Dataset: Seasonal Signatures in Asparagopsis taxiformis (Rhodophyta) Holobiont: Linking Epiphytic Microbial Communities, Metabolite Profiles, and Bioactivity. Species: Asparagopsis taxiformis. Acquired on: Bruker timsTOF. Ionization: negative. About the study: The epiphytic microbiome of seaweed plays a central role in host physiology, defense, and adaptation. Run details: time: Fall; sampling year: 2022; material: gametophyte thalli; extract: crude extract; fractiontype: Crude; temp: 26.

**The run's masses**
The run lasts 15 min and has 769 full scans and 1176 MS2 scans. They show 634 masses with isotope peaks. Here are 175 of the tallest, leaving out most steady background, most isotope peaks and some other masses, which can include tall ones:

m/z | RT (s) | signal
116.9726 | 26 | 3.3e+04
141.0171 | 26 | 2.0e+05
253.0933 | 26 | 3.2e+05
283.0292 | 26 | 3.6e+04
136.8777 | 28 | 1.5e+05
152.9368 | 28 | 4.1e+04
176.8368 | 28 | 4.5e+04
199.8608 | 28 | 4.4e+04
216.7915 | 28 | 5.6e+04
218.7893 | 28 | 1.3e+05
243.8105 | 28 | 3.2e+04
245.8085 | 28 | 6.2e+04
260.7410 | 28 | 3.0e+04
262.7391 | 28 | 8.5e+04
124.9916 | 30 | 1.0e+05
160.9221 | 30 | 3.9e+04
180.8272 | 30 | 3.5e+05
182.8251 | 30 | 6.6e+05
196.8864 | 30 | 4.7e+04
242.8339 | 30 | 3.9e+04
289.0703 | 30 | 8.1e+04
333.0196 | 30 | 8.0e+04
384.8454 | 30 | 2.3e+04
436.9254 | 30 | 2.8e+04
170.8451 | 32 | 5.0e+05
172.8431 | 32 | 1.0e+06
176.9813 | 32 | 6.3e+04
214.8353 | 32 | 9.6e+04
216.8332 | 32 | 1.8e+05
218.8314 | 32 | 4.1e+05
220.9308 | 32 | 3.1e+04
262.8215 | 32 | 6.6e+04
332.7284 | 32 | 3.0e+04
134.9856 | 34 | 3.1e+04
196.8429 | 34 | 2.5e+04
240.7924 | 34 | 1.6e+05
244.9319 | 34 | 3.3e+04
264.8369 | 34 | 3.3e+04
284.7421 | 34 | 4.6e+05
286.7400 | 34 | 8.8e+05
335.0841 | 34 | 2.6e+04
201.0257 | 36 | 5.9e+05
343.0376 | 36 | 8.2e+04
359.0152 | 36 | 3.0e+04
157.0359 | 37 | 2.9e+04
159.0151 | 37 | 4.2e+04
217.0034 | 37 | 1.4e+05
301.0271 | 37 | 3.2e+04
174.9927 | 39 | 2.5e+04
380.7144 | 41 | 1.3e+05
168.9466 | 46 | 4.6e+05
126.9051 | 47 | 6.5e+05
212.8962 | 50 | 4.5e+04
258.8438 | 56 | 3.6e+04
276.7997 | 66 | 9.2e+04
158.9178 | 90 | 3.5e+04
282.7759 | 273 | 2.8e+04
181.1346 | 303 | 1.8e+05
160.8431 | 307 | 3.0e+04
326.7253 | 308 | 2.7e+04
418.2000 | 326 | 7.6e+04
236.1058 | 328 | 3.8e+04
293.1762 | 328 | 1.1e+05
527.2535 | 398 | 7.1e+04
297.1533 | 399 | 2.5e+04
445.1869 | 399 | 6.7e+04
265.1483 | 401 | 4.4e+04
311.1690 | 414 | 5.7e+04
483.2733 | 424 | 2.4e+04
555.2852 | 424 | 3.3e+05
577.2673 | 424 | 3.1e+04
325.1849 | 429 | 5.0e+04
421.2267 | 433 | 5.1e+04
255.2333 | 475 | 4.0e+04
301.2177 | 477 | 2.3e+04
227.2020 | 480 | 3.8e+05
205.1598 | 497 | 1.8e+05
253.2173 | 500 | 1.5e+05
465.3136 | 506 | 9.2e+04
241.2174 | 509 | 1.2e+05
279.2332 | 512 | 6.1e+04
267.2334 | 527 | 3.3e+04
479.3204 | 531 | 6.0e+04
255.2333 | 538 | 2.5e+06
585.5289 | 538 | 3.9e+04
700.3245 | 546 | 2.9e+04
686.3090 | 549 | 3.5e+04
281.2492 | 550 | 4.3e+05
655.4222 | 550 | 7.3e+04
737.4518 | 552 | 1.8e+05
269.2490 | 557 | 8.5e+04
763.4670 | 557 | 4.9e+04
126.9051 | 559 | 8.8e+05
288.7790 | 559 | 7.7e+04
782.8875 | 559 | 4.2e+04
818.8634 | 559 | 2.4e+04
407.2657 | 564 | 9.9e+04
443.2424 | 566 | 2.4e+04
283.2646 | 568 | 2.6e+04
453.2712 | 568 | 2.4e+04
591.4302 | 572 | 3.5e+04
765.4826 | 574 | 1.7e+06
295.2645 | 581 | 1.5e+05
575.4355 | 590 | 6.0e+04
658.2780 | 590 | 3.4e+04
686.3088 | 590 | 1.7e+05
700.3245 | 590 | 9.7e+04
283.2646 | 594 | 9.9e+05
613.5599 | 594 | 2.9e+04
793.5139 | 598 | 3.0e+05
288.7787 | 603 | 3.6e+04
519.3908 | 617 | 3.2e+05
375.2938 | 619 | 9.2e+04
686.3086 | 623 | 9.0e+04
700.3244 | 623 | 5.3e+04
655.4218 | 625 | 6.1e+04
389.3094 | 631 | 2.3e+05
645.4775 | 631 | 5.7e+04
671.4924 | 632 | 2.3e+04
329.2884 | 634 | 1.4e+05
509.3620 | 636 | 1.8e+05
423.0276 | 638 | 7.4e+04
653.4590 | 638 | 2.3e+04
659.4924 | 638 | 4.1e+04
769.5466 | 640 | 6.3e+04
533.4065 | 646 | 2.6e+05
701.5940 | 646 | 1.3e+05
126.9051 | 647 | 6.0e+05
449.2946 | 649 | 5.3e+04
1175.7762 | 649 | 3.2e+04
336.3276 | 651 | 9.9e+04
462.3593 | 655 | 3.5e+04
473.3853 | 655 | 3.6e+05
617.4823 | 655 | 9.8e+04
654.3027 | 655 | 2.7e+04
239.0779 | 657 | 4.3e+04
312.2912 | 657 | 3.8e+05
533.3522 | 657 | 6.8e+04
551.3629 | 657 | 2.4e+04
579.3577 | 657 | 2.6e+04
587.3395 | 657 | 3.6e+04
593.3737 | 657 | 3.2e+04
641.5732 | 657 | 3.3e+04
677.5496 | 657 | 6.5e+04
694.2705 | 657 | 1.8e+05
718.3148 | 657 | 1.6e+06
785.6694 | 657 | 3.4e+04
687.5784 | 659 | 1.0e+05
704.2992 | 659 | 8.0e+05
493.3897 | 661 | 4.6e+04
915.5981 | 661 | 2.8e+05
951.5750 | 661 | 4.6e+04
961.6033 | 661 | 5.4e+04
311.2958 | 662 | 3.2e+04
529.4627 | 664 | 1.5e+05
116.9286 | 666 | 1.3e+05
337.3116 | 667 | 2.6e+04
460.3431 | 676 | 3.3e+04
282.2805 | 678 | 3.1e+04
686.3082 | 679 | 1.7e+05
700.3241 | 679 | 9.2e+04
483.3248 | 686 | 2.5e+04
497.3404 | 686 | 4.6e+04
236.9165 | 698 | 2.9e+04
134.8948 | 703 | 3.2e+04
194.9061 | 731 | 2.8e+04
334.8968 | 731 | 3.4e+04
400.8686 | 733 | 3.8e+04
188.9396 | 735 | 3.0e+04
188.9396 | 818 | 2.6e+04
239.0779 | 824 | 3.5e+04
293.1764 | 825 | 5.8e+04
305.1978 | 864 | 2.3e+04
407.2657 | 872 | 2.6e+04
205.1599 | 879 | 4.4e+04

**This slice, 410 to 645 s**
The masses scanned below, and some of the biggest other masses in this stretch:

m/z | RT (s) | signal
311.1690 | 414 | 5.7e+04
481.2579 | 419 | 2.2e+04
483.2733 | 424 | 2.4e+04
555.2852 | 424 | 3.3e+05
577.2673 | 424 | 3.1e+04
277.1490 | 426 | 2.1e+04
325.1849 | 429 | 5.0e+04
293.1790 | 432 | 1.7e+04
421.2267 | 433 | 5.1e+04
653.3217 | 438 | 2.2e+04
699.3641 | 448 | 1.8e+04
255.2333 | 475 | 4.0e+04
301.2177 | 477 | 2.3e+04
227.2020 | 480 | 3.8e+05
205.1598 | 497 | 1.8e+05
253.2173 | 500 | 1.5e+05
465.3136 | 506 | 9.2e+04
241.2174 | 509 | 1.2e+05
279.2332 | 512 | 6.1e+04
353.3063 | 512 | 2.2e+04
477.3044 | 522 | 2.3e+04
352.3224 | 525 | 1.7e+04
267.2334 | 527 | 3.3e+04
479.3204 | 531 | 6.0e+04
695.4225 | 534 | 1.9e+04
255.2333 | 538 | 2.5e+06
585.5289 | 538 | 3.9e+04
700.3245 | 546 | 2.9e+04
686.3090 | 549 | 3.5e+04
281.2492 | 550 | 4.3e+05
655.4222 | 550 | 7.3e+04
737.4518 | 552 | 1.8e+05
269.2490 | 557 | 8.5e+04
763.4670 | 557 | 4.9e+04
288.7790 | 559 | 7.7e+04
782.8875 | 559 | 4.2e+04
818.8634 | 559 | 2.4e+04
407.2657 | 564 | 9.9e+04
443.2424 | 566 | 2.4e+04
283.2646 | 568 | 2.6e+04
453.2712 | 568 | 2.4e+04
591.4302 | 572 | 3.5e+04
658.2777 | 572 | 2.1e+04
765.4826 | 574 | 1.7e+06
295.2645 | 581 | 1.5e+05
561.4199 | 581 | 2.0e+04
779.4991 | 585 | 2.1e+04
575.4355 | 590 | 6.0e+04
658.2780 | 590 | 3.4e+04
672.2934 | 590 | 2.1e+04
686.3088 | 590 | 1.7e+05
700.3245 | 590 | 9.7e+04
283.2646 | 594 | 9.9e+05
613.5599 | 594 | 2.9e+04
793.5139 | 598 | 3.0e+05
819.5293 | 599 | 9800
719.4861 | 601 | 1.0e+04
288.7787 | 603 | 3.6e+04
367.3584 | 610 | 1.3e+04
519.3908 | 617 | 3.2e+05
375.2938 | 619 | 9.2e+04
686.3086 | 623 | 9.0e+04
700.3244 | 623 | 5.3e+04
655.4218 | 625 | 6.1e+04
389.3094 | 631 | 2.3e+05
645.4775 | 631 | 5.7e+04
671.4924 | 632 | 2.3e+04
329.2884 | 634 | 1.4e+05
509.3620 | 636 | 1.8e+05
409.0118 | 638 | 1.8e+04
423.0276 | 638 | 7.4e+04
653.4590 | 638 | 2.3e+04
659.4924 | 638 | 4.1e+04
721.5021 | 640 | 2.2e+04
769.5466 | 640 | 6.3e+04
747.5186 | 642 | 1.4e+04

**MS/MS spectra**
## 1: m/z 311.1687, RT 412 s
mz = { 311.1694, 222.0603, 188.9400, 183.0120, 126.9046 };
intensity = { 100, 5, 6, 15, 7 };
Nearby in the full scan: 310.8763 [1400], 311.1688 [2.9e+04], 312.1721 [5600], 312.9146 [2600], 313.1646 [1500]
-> Best ion formula, uncertain: C17H27O3S-.

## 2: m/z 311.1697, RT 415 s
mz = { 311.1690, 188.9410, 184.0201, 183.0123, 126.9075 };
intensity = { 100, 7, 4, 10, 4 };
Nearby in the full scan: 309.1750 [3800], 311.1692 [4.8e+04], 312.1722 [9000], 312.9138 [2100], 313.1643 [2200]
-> C17H27O3S-; most likely C17H28O3S as [M-H]-. No structure assigned. Estimated probability 0.97. Class: Benzene and substituted derivatives.
Assigned peaks: 183.0123 = C8H7O3S-; 184.0201 = C8H8O3S-•; 311.1690 = C17H27O3S- (precursor)

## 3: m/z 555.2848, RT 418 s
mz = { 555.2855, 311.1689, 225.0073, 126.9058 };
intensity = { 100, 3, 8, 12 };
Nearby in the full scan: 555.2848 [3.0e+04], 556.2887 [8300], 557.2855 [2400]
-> Ion formula C25H47O11S-; adduct and structure open. A better scan would help confirm this.

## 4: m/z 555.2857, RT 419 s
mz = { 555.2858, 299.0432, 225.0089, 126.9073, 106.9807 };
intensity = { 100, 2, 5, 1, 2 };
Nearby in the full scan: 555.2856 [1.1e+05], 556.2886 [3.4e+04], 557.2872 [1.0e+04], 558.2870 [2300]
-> Best ion formula, uncertain: C25H47O11S-. A better scan would help confirm this.

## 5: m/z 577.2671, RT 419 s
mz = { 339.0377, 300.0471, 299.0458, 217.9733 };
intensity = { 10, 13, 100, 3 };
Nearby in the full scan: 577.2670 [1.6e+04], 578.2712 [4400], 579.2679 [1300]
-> Ion formula C25H46NaO11S-; adduct and structure open. This ion alone may not settle the call.

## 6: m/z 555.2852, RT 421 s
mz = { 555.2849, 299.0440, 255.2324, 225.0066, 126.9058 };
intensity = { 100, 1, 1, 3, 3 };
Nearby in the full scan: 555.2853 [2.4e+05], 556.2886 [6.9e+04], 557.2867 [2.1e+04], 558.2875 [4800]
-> Ion formula C25H47O11S-; adduct and structure open. Estimated probability 0.91. Class: Glycerolipids. A better scan would help confirm this.
Assigned peaks: 225.0066 = C6H9O7S-; 255.2324 = C16H31O2-; 299.0440 = C9H15O9S-; 555.2849 = C25H47O11S- (precursor)

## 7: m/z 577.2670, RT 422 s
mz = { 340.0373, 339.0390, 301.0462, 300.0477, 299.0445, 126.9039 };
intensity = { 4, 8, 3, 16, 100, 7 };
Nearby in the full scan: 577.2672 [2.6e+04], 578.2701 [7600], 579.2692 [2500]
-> A weak lead: SQMG 16:0, C25H48O11S, [M+Na-2H]-. This ion alone may not settle the call. Estimated probability 0.67.
Assigned peaks: 299.0445 = C9H15O9S-; 339.0390 = C11H15O10S-

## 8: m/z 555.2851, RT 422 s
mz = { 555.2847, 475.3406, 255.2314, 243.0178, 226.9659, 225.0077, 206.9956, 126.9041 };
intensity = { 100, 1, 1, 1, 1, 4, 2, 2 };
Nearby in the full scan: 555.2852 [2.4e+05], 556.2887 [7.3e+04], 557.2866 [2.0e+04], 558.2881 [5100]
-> Comes out with scan 7, and the two masses fit one molecule, C25H48O11S, as [M+Na-2H]- there and [M-H]- here. Probably SQMG 16:0, C25H48O11S, as [M-H]-. A better scan would help confirm this. Estimated probability 0.70.
Assigned peaks: 225.0077 = C6H9O7S-; 243.0178 = C6H11O8S-; 555.2847 = C25H47O11S- (precursor)

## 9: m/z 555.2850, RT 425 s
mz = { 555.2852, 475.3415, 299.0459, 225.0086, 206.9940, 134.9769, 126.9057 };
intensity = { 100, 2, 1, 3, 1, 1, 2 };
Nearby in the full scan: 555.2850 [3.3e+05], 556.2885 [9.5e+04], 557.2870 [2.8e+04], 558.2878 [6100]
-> Elutes with scan 7, and together they fit one molecule, C25H48O11S, as [M+Na-2H]- there and [M-H]- here. The ion is then C25H47O11S-.

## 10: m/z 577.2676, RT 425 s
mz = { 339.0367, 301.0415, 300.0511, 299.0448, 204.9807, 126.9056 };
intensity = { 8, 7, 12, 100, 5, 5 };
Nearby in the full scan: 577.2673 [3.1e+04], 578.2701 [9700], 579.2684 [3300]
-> Elutes with scan 8, and together they fit one molecule, C25H48O11S, as [M-H]- there and [M+Na-2H]- here. A weak lead: SQMG 16:0, C25H48O11S, [M+Na-2H]-. This ion alone may not settle the call. Estimated probability 0.67.
Assigned peaks: 204.9807 = C6H5O6S-; 299.0448 = C9H15O9S-; 339.0367 = C9H16NaO10S-

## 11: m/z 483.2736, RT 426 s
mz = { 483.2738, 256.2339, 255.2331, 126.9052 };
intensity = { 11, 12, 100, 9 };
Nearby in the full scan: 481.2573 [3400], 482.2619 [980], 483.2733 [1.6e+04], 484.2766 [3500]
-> Probably LPG 16:0, C22H45O9P, as [M-H]-. Estimated probability 0.81.
Assigned peaks: 255.2331 = C16H31O2-; 483.2738 = C22H44O9P- (precursor)

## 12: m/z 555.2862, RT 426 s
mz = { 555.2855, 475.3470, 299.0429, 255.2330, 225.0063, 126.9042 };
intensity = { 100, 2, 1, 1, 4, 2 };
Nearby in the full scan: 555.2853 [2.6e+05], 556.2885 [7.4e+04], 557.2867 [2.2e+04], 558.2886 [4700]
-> Appears at about the same time as scan 7, and together they fit one molecule, C25H48O11S, as [M+Na-2H]- there and [M-H]- here. So this ion is probably C25H47O11S-.

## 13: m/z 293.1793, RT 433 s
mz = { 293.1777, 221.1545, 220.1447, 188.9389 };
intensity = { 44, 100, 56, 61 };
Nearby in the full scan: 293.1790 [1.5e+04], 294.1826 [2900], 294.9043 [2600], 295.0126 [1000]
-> Ion formula C14H29O4S-; adduct and structure open. A better scan would help confirm this.

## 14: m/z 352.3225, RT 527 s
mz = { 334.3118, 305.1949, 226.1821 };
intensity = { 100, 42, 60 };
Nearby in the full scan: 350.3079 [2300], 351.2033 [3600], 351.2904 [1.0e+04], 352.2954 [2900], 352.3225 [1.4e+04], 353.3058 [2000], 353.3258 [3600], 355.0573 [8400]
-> Ion formula C22H42NO2-; adduct and structure open. Estimated probability 0.98.
Assigned peaks: 226.1821 = C13H24NO2-; 334.3118 = C22H40NO- (loss of H2O)

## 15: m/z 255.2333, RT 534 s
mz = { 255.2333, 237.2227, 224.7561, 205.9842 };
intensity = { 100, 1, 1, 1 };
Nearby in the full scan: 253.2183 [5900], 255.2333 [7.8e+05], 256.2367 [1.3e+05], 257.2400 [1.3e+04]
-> Ion formula C16H31O2-; adduct and structure open. Estimated probability 0.98. Class: Fatty Acyls.
Assigned peaks: 237.2227 = C16H29O- (loss of H2O); 255.2333 = C16H31O2- (precursor)

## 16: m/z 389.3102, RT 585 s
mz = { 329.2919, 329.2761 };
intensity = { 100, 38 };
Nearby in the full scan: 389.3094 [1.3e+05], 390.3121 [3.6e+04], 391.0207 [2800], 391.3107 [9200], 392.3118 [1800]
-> Best ion formula, uncertain: C22H45O3S-. This ion alone may not settle the call. Much of the strong signal is not assigned to this ion.

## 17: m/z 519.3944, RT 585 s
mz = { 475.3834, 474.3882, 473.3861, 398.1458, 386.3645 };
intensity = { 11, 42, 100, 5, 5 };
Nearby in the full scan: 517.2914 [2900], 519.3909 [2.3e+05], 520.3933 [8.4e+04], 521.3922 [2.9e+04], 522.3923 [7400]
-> Best ion formula, uncertain: C34H51N2O2-. A better scan would help confirm this.

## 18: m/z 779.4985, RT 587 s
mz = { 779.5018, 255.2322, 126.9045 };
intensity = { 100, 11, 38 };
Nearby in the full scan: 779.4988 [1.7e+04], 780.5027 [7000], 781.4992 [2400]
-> Best ion formula, uncertain: C40H75O12S-. A better scan would help confirm this.

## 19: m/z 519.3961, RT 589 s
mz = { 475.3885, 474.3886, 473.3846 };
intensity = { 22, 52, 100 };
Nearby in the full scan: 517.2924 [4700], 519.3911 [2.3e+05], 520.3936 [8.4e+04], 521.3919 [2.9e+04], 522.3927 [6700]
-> Best ion formula, uncertain: C34H51N2O2-. A better scan would help confirm this.

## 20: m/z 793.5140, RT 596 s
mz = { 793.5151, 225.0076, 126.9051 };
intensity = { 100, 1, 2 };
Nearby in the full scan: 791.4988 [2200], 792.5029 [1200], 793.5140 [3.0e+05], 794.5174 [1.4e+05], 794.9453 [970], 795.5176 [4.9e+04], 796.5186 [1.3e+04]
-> Best ion formula, uncertain: C41H77O12S-.

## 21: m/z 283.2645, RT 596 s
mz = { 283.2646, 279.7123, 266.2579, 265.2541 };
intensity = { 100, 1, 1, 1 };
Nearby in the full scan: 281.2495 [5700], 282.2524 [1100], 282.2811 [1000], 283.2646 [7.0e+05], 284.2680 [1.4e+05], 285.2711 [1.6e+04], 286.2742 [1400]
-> C18H35O2-; most likely C18H36O2 as [M-H]-. No structure assigned.

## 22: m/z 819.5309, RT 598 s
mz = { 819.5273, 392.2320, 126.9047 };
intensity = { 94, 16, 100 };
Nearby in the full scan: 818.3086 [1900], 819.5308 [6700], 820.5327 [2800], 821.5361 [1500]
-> Best ion formula, uncertain: C43H79O12S-. A better scan would help confirm this.

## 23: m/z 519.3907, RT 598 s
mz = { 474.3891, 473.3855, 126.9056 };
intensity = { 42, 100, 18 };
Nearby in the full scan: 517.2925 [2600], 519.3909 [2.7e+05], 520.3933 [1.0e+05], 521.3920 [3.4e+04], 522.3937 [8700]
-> Best ion formula, uncertain: C28H55O8-. Estimated probability 0.60.
Assigned peaks: 473.3855 = C27H53O6- (loss of CH2O2)

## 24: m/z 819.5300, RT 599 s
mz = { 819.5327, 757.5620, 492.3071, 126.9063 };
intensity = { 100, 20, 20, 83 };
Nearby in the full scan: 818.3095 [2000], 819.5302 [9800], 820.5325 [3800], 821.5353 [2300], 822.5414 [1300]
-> Best ion formula, uncertain: C43H79O12S-. A better scan would help confirm this. Much of the strong signal is not assigned to this ion.

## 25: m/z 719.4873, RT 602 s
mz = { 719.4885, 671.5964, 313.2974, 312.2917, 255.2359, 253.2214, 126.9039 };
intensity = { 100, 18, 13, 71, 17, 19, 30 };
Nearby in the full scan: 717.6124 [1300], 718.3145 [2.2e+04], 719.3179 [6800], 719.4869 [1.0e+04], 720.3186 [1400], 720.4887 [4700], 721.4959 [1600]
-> Ion formula C38H72O10P-; adduct and structure open. A better scan would help confirm this. Much of the strong signal is not assigned to this ion.

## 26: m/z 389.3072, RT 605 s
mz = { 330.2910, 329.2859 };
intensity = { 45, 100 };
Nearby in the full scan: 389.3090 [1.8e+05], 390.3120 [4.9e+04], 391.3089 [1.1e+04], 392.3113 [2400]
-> Ion formula C25H41O3-; adduct and structure open. A better scan would help confirm this. Estimated probability 0.96.
Assigned peaks: 329.2859 = C23H37O- (loss of C2H4O2)
Candidates for C23H38O [M+CH3COO]-, with the chance of each: 0.16 3-heptadec-7-enylphenol, CCCCCCCCCC=CCCCCCCc1cccc(O)c1; 0.84 something else

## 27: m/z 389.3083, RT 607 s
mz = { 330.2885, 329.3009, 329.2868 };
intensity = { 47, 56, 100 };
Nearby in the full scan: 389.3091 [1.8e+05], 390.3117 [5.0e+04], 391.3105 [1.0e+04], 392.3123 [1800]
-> Ion formula C25H41O3-; adduct and structure open. A better scan would help confirm this. Much of the strong signal is not assigned to this ion.

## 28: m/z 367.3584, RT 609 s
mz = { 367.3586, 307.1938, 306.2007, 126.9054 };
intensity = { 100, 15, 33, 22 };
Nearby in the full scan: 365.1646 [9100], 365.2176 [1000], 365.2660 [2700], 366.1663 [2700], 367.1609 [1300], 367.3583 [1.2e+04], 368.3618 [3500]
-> Ion formula C24H47O2-; adduct and structure open. A better scan would help confirm this.

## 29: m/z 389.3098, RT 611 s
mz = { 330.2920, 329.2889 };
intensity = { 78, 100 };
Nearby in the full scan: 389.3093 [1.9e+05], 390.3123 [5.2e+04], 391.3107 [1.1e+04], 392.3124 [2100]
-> Best ion formula, uncertain: C22H45O3S-. This ion alone may not settle the call. Estimated probability 0.53.
Assigned peaks: 329.2889 = C20H41OS- (loss of C2H4O2)

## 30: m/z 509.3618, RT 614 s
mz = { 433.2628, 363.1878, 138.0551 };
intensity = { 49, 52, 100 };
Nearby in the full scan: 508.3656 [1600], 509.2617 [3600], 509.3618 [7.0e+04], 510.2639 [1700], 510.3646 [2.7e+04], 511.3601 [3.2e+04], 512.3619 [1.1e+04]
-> Best ion formula, uncertain: C27H54ClO6-. This ion alone may not settle the call. Much of the strong signal is not assigned to this ion.

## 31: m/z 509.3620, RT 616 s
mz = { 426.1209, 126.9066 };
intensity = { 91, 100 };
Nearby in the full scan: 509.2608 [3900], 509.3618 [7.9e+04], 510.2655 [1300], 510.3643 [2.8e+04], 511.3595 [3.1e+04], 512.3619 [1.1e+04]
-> Best ion formula, uncertain: C27H54ClO6-. This ion alone may not settle the call. Much of the strong signal is not assigned to this ion.

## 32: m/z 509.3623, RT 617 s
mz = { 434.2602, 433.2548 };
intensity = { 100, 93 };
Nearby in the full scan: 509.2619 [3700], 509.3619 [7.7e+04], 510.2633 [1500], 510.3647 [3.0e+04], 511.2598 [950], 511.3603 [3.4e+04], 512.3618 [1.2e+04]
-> Best ion formula, uncertain: C27H54ClO6-. This ion alone may not settle the call. Much of the strong signal is not assigned to this ion.

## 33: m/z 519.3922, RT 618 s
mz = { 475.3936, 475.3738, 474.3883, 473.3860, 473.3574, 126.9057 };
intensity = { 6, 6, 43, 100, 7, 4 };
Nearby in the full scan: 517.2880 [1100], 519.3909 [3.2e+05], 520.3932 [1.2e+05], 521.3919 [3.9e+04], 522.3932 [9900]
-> Ion formula C28H55O8-; adduct and structure open. A better scan would help confirm this. Estimated probability 0.92.
Assigned peaks: 473.3860 = C27H53O6- (loss of CH2O2)

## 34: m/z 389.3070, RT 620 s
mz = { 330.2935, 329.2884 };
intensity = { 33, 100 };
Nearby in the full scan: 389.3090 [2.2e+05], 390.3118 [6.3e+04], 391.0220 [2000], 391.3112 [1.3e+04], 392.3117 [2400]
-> Ion formula C25H41O3-; adduct and structure open. A better scan would help confirm this. Much of the strong signal is not assigned to this ion.

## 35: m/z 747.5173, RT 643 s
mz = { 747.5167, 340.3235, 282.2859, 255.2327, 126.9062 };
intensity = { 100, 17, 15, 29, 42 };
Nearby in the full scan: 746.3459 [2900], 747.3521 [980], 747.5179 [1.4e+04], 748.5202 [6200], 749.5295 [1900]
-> Ion formula C40H76O10P-; adduct and structure open. A better scan would help confirm this.

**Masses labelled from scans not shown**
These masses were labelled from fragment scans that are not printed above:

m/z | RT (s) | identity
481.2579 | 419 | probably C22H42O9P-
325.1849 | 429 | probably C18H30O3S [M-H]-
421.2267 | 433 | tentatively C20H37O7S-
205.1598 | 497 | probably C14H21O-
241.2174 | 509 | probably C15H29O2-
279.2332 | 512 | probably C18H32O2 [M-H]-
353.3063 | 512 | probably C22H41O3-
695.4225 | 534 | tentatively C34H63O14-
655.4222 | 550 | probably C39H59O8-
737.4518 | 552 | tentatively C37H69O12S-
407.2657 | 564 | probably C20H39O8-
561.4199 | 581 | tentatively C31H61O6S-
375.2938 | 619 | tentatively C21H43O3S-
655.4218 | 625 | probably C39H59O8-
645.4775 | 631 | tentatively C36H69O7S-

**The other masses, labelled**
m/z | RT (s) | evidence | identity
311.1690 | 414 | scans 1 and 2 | probably C17H28O3S [M-H]-
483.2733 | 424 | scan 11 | likely LPG 16:0, C22H45O9P [M-H]-
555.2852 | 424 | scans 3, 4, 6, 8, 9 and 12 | likely SQMG 16:0, C25H48O11S [M-H]-
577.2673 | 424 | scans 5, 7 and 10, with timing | probably [M+Na-2H]- of the molecule that gives 555.2852 (likely SQMG 16:0)
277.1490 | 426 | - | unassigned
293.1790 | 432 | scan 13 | probably C14H29O4S-
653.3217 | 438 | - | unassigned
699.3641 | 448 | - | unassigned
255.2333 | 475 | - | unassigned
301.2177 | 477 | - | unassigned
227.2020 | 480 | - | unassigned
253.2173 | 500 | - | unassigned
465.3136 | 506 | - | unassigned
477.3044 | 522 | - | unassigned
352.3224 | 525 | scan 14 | C22H42NO2-
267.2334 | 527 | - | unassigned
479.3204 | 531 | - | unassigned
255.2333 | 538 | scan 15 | C16H31O2-
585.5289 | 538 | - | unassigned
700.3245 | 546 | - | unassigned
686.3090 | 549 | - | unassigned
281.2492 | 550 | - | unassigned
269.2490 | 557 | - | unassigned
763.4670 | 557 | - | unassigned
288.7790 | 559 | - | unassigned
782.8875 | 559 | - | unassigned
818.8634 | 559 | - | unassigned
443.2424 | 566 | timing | probably [M+Cl]- of the molecule that gives 407.2657 (C20H40O8)
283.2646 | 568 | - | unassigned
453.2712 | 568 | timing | probably [M+HCOO]- of the molecule that gives 407.2657 (C20H40O8)
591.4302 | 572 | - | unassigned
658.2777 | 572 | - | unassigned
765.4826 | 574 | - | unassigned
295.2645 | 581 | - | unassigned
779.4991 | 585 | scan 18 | tentatively C40H75O12S-
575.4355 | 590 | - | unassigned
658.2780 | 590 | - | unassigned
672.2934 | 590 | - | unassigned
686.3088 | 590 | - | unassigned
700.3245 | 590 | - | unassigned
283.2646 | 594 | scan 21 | probably C18H36O2 [M-H]-
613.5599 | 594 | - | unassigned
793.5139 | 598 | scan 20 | tentatively C41H77O12S-
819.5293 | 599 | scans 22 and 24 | tentatively C43H79O12S-
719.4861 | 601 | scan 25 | probably C38H72O10P- (the spectrum may be mixed)
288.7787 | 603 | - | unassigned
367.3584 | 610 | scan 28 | probably C24H47O2-
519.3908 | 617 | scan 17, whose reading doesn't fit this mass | unassigned
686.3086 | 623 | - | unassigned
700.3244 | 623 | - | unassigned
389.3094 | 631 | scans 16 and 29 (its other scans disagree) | tentatively C22H45O3S- (the spectrum may be mixed)
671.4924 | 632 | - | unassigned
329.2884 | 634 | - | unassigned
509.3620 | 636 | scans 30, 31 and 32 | tentatively C27H54ClO6- (the spectrum may be mixed)
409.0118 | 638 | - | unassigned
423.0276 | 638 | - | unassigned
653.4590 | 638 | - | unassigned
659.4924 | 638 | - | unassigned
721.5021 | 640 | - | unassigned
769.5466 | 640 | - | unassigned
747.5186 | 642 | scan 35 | probably C40H76O10P-

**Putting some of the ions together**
- At 424 s, 2 masses probably come from one molecule, likely SQMG 16:0 (C25H48O11S): 555.2852 [M-H]- and 577.2673 [M+Na-2H]-.
- At 564 s, 3 masses probably come from one molecule, C20H40O8: 407.2657 [M-H]-, 453.2712 [M+HCOO]- and 443.2424 [M+Cl]-.